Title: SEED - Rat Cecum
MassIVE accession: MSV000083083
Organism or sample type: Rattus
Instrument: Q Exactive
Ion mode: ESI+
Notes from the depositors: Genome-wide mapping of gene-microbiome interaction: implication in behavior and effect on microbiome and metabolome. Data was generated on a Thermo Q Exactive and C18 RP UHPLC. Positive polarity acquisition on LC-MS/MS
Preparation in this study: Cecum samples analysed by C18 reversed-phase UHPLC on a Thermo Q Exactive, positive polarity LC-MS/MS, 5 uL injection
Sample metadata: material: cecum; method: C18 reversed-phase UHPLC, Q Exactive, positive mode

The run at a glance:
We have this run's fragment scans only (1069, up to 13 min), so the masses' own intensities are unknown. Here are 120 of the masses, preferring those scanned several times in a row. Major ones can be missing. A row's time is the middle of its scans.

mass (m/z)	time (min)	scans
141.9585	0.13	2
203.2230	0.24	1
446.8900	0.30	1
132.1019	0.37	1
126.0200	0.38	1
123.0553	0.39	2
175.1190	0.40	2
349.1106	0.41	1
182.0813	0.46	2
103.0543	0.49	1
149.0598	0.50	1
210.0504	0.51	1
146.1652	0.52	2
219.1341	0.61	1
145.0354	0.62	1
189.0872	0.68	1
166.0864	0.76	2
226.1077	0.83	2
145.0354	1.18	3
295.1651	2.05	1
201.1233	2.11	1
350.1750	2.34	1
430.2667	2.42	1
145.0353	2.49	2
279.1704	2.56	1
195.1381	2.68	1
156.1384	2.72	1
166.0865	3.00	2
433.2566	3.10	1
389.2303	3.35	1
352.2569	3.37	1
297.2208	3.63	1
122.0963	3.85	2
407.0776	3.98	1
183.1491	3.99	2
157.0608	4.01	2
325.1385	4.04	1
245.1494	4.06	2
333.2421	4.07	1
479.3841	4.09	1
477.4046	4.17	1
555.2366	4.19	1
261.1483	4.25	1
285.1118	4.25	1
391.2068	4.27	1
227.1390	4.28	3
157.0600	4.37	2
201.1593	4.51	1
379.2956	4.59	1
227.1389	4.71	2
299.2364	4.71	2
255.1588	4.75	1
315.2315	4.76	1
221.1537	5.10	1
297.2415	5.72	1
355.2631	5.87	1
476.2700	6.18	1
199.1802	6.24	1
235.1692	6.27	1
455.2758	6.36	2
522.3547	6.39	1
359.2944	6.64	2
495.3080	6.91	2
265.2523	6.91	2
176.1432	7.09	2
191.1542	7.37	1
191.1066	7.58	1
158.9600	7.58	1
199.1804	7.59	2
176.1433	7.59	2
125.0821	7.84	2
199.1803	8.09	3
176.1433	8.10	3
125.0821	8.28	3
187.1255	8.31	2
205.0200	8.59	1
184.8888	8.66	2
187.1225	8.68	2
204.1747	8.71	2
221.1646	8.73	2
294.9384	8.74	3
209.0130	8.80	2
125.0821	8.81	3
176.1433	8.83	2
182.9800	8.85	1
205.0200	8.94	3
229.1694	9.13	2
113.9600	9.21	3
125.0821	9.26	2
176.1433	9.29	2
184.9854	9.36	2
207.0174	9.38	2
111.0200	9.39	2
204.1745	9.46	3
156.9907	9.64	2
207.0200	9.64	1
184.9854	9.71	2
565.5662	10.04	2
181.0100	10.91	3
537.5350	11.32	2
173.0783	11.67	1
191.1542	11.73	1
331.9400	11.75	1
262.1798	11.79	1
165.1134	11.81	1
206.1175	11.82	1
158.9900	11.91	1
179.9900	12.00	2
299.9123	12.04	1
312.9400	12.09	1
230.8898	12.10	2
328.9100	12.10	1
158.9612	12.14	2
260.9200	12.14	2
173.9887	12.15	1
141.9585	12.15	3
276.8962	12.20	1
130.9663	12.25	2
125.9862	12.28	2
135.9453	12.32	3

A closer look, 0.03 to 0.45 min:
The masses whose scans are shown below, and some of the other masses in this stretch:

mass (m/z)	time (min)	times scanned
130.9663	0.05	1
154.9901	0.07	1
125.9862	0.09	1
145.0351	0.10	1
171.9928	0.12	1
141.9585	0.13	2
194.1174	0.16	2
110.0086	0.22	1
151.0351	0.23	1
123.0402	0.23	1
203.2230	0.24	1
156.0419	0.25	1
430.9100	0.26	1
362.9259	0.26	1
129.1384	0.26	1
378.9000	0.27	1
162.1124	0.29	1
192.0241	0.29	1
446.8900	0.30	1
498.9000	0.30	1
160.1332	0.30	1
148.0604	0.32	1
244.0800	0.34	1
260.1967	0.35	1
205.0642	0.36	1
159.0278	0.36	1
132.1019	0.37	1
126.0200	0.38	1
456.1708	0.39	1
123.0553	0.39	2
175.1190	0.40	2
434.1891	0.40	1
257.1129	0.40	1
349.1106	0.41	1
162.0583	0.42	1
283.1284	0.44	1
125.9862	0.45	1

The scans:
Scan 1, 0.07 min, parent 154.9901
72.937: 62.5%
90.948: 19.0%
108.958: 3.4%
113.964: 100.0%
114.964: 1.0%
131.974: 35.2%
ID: Reads as inorganic or metal-containing ion. Estimated probability 0.80.

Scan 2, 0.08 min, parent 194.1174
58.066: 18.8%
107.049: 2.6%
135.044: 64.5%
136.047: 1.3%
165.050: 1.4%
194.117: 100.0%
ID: Tentatively (4-carboxyphenyl)methyl-trimethylazanium, C[N+](C)(C)Cc1ccc(C(=O)O)cc1 (C11H16NO2, [M]+). Estimated probability 0.58.
Candidates for C11H16NO2 [M]+, with the chance of each: (4-carboxyphenyl)methyl-trimethylazanium, C[N+](C)(C)Cc1ccc(C(=O)O)cc1, p=58%; (3-carboxyphenyl)methyl-trimethylazanium, C[N+](C)(C)Cc1cccc(C(=O)O)c1, p=6%; none of these, p=36%
Peak formulas, by exact mass: m/z 194.117 C11H16NO2+ (precursor); m/z 135.044 C8H7O2+ loss of C3H9N; m/z 107.049 C7H7O+ loss of C4H9NO; m/z 58.066 C3H8N+ loss of C8H8O2

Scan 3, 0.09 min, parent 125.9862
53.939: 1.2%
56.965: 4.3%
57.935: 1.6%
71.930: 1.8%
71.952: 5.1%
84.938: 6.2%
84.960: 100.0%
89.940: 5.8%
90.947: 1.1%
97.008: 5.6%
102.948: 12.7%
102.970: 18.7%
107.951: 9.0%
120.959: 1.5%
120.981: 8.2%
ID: Reads as inorganic or metal-containing ion. Estimated probability 0.80.

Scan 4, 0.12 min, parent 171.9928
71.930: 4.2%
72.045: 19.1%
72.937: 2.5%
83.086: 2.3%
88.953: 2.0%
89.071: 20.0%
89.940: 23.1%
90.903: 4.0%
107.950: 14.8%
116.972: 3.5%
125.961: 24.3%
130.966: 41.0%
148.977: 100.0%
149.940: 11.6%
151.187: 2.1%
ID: Reads as inorganic or metal-containing ion. Estimated probability 0.80.

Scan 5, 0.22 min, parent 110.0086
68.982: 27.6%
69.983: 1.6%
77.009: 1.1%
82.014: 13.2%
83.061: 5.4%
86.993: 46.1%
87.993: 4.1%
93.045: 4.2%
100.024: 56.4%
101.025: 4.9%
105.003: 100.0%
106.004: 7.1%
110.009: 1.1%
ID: Probably not a sample metabolite as such: magnesium adduct ion, MgC3H4NO2+. Estimated probability 0.96.

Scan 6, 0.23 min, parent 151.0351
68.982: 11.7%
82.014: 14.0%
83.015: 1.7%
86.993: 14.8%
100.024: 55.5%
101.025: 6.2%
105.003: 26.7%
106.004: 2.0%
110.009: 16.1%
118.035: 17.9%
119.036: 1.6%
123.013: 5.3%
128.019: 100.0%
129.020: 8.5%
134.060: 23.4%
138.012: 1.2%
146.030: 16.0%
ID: Probably not a sample metabolite as such: magnesium adduct ion, MgC5H7N2O2+. Estimated probability 0.79.

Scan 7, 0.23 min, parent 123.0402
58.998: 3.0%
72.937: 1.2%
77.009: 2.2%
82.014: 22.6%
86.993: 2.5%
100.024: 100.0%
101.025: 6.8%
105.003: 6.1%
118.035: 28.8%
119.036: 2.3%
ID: Probably not a sample metabolite as such: magnesium adduct ion, MgC4H7N2O+. Estimated probability 0.89.

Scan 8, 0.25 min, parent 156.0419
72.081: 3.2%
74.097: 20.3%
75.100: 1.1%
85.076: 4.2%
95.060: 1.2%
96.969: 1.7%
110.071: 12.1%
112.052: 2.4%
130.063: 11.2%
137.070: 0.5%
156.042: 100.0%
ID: Reads as inorganic or metal-containing ion. This scan alone may not settle the call. Estimated probability 0.78.

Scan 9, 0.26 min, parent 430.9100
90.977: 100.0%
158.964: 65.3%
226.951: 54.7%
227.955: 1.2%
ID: Reads as salt cluster ion. Estimated probability 0.80.

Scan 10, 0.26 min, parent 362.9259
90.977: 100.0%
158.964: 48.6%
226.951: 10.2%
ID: Reads as salt cluster ion. Estimated probability 0.94.

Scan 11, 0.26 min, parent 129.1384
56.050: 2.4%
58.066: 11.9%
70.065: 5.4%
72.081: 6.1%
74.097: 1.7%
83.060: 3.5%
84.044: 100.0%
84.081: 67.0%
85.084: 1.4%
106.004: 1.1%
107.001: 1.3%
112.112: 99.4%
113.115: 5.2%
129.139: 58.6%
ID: The ion is C7H17N2+. May be an in-source fragment. Estimated probability 1.00.
Peak formulas, by exact mass: m/z 129.139 C7H17N2+ (precursor); m/z 112.112 C7H14N+ loss of NH3; m/z 84.081 C5H10N+ loss of C2H7N; m/z 72.081 C4H10N+ loss of C3H7N; m/z 70.065 C4H8N+ loss of C3H9N; m/z 58.066 C3H8N+ loss of C4H9N

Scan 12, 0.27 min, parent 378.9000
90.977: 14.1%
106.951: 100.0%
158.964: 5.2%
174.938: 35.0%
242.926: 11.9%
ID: Reads as inorganic or metal-containing ion. Estimated probability 0.80.

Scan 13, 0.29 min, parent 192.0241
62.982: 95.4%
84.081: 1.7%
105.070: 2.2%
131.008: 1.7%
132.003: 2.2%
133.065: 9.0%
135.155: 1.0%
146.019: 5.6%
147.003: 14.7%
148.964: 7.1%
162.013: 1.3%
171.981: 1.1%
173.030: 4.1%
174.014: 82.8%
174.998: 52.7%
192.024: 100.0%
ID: Losses from the precursor: NH3 to 174.998, H2O to 174.014, CH3NO to 147.003, C5H7NO3 to 62.982. No confident formula. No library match.

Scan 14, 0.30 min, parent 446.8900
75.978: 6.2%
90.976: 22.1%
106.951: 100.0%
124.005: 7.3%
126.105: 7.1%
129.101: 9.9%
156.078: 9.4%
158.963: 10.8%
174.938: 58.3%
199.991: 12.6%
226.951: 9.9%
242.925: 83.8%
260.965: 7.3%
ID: Reads as inorganic or metal-containing ion. Estimated probability 0.80.

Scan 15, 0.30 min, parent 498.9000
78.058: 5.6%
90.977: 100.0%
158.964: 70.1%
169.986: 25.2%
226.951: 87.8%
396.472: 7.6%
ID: Reads as salt cluster ion. Estimated probability 0.96.

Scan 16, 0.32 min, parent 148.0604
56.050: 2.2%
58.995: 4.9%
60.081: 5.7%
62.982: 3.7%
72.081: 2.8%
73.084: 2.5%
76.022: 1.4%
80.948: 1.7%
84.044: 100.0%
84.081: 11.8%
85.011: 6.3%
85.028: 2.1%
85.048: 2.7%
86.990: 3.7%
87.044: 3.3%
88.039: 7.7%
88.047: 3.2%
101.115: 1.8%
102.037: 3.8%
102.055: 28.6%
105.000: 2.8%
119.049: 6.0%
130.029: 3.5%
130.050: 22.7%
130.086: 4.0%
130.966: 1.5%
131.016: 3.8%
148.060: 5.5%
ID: Formula C5H9NO4, ion [M+H]+. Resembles glutamic acid (NC(CCC(=O)O)C(=O)O) but not peak for peak; possibly an isomer. Belongs to Organic acids and derivatives / Carboxylic acids and derivatives.
Peak formulas, by exact mass: m/z 148.060 C5H10NO4+ (precursor); m/z 130.050 C5H8NO3+ loss of H2O; m/z 102.055 C4H8NO2+ loss of CH2O2; m/z 85.028 C4H5O2+ loss of CH5NO2; m/z 84.044 C4H6NO+ loss of CH2O2 + H2O; m/z 56.050 C3H6N+ loss of C2H4O4

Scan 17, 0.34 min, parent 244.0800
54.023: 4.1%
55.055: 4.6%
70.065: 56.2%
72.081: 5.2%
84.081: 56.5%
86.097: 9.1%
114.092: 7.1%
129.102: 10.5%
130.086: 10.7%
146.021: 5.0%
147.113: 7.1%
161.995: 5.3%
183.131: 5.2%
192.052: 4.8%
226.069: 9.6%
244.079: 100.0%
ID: Best ion formula, uncertain: C8H15NNaO6+. Estimated probability 0.66.
Peak formulas, by exact mass: m/z 244.079 C8H15NNaO6+ (precursor); m/z 226.069 C8H13NNaO5+ loss of H2O; m/z 130.086 C6H12NO2+ loss of C2H3NaO4; m/z 114.092 C6H12NO+ loss of C2H3NaO5; m/z 86.097 C5H12N+ loss of C3H3NaO6; m/z 84.081 C5H10N+ loss of C3H5NaO6; m/z 72.081 C4H10N+ loss of C4H5NaO6; m/z 70.065 C4H8N+ loss of C4H7NaO6; m/z 55.055 C4H7+ loss of C4H8NNaO6

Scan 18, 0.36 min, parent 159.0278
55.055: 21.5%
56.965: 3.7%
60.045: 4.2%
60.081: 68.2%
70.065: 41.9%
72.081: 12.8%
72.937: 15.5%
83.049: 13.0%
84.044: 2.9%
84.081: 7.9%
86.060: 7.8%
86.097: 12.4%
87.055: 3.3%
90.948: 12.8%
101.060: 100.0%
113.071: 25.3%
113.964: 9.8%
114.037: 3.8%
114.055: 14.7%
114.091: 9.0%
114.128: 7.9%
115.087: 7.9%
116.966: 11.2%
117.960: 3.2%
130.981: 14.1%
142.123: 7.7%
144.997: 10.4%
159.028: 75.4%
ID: Reads as inorganic or metal-containing ion. This scan alone may not settle the call. Estimated probability 0.78.

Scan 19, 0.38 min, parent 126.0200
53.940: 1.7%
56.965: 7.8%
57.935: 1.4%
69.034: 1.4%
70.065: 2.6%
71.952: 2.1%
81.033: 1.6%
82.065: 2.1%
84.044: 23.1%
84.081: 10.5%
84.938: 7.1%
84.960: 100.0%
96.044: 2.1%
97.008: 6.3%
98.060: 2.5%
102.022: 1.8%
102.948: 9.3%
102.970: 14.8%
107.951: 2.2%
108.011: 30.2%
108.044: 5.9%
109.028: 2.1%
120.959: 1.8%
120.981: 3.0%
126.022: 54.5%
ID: Ion C2H8NO3S+, likely [M+H]+ of C2H7NO3S; structure open. Some main peaks are unassigned, so the spectrum may be mixed.

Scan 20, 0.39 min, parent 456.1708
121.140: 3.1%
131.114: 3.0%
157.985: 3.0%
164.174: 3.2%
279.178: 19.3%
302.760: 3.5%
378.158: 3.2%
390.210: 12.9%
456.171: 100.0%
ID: Ion C17H31N5NaO4S2+, likely [M+Na]+ of C17H31N5O4S2; structure open. Another ion of the same compound would help confirm this. Estimated probability 0.81.
Peak formulas, by exact mass: m/z 456.171 C17H31N5NaO4S2+ (precursor); m/z 390.210 C17H29N5NaO4+ loss of H2S2; m/z 378.158 C15H25N5NaO3S+ loss of C2H6OS; m/z 279.178 C12H24N4NaO2+ loss of C5H7NO2S2

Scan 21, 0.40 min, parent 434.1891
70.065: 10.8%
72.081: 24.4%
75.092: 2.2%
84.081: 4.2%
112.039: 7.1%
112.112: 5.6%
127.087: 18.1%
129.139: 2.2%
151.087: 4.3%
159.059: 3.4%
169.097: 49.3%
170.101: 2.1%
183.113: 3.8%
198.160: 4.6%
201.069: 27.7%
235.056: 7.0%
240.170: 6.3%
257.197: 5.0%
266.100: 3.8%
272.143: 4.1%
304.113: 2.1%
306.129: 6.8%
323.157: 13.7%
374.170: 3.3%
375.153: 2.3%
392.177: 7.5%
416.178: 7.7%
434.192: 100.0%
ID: Elutes with scan 20, and together they fit one molecule, C17H31N5O4S2, as [M+Na]+ there and [M+H]+ here. From this scan alone: Losses from the precursor: H2O to 416.178. Low-mass fragments fit 169.097 C8H13N2O2+, 151.087 C8H11N2O+, 127.087 C6H11N2O+, 112.112 C7H14N+, 112.039 C5H6NO2+, 84.081 C5H10N+, 72.081 C4H10N+, 70.065 C4H8N+. Often a marker: 70.065 (proline immonium); isomers are possible. No confident formula. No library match.

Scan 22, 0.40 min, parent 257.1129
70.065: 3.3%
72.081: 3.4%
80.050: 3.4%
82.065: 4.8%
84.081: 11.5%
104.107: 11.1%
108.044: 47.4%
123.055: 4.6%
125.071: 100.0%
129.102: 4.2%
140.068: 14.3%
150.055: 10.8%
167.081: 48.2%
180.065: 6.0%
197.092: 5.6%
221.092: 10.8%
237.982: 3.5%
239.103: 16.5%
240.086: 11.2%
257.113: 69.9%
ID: Tentatively 1-(beta-Ribofuranosyl)-1,4-dihydronicotinamide, NC(=O)C1=CN(C2OC(CO)C(O)C2O)C=CC1 (C11H16N2O5, [M+H]+). Estimated probability 0.53.
Candidates for C11H16N2O5 [M+H]+, with the chance of each: 1-(beta-Ribofuranosyl)-1,4-dihydronicotinamide, NC(=O)C1=CN(C2OC(CO)C(O)C2O)C=CC1, p=53%; O=C(NC1OC(CO)C(O)C1O)C1C=NC=CC1, p=6%; none of these, p=41%
Peak formulas, by exact mass: m/z 257.113 C11H17N2O5+ (precursor); m/z 240.086 C11H14NO5+ loss of NH3; m/z 239.103 C11H15N2O4+ loss of H2O; m/z 221.092 C11H13N2O3+ loss of 2 H2O; m/z 197.092 C9H13N2O3+ loss of C2H4O2; m/z 180.065 C9H10NO3+ loss of C2H7NO2; m/z 167.081 C8H11N2O2+ loss of C3H6O3; m/z 150.055 C8H8NO2+ loss of C3H9NO3; m/z 129.102 C6H13N2O+ loss of C5H4O4; m/z 125.071 C6H9N2O+ loss of C5H8O4; m/z 123.055 C6H7N2O+ loss of C5H10O4; m/z 108.044 C6H6NO+ loss of C5H11NO4; m/z 104.107 C5H14NO+ loss of C6H3NO4; m/z 84.081 C5H10N+ loss of C6H7NO5; m/z 82.065 C5H8N+ loss of C6H9NO5

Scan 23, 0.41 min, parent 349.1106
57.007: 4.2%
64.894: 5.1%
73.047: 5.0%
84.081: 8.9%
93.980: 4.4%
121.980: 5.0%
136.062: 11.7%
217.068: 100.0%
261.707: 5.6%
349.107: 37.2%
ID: Best ion formula, uncertain: C12H22NaO10+. This scan alone may not settle the call. Estimated probability 0.70.
Peak formulas, by exact mass: m/z 349.107 C12H22NaO10+ (precursor); m/z 217.068 C7H14NaO6+ loss of C5H8O4

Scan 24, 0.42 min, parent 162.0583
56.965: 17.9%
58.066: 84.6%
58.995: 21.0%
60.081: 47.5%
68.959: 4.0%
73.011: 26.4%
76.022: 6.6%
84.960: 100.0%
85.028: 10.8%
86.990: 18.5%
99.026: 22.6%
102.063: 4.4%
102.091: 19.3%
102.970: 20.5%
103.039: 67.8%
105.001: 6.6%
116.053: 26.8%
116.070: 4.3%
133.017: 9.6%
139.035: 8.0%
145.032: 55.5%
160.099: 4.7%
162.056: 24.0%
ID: Ion C6H12NO2S+, likely [M+H]+ of C6H11NO2S; structure open. Estimated probability 0.81. Likely class: Carboxylic acids and derivatives. This scan alone may not settle the call.
Candidates for C6H11NO2S [M+H]+, with the chance of each: CC1(C)NC(C(=O)O)CS1, p=12%; 2-ethyl-1,3-thiazolidine-4-carboxylic acid, CCC1NC(C(=O)O)CS1, p=11%; none of these, p=77%
Peak formulas, by exact mass: m/z 145.032 C6H9O2S+ loss of NH3; m/z 116.070 C5H10NO2+ loss of CH2S; m/z 116.053 C5H10NS+ loss of CH2O2; m/z 105.001 C3H5O2S+ loss of C3H7N; m/z 102.091 C5H12NO+ loss of COS; m/z 99.026 C5H7S+ loss of CH5NO2; m/z 86.990 C3H3OS+ loss of C3H9NO; m/z 85.028 C4H5O2+ loss of C2H7NS; m/z 76.022 C2H6NS+ loss of C4H6O2; m/z 73.011 C3H5S+ loss of C3H7NO2; m/z 60.081 C3H10N+ loss of C3H2O2S; m/z 58.995 C2H3S+ loss of C4H9NO2; m/z 58.066 C3H8N+ loss of C3H4O2S

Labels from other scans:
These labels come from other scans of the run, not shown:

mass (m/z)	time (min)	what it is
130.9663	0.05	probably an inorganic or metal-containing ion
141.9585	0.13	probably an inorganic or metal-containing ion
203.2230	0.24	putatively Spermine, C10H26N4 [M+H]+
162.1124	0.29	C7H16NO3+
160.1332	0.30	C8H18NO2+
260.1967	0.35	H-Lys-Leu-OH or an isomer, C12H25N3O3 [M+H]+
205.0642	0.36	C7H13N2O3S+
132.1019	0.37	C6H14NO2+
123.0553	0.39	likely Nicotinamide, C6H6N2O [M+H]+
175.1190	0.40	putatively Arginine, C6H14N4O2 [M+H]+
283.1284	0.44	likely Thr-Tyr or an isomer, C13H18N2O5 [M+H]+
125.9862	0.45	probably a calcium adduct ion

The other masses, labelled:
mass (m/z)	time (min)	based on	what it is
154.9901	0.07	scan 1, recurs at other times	probably an inorganic or metal-containing ion (perhaps background, or a peak's tail)
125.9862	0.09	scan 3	probably an inorganic or metal-containing ion
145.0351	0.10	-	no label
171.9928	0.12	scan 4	probably an inorganic or metal-containing ion
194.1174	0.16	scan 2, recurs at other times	tentatively (4-carboxyphenyl)methyl-trimethylazanium, C11H16NO2 [M]+, usually a lab contaminant (perhaps background, or a peak's tail)
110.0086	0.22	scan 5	probably a magnesium adduct ion
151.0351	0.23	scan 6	probably a magnesium adduct ion
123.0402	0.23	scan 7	probably a magnesium adduct ion
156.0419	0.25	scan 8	probably an inorganic or metal-containing ion
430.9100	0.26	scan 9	probably a salt cluster ion
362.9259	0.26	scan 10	probably a salt cluster ion
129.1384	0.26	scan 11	C7H17N2+
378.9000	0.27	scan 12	probably an inorganic or metal-containing ion
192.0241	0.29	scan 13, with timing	probably [M+2Na-H]+ of the molecule that gives 148.0604 (tentatively glutamic acid or an isomer)
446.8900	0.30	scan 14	probably an inorganic or metal-containing ion
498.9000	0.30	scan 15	probably a salt cluster ion
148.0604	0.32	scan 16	tentatively glutamic acid or an isomer, C5H9NO4 [M+H]+
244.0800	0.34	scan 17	tentatively C8H15NNaO6+
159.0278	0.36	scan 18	probably an inorganic or metal-containing ion
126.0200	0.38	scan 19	probably C2H7NO3S [M+H]+ (the spectrum may be mixed)
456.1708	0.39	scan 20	probably C17H31N5O4S2 [M+Na]+
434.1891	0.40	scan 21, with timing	probably [M+H]+ of the molecule that gives 456.1708 (C17H31N5O4S2)
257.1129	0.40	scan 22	tentatively 1-(beta-Ribofuranosyl)-1,4-dihydronicotinamide, C11H16N2O5 [M+H]+
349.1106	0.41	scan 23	tentatively C12H22NaO10+
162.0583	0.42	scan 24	probably C6H11NO2S [M+H]+

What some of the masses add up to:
- At 0.32 min, 2 masses probably come from one molecule, tentatively glutamic acid or an isomer (C5H9NO4): 148.0604 [M+H]+ and 192.0241 [M+2Na-H]+.
- At 0.39 min, 2 masses probably come from one molecule, C17H31N5O4S2: 456.1708 [M+Na]+ and 434.1891 [M+H]+.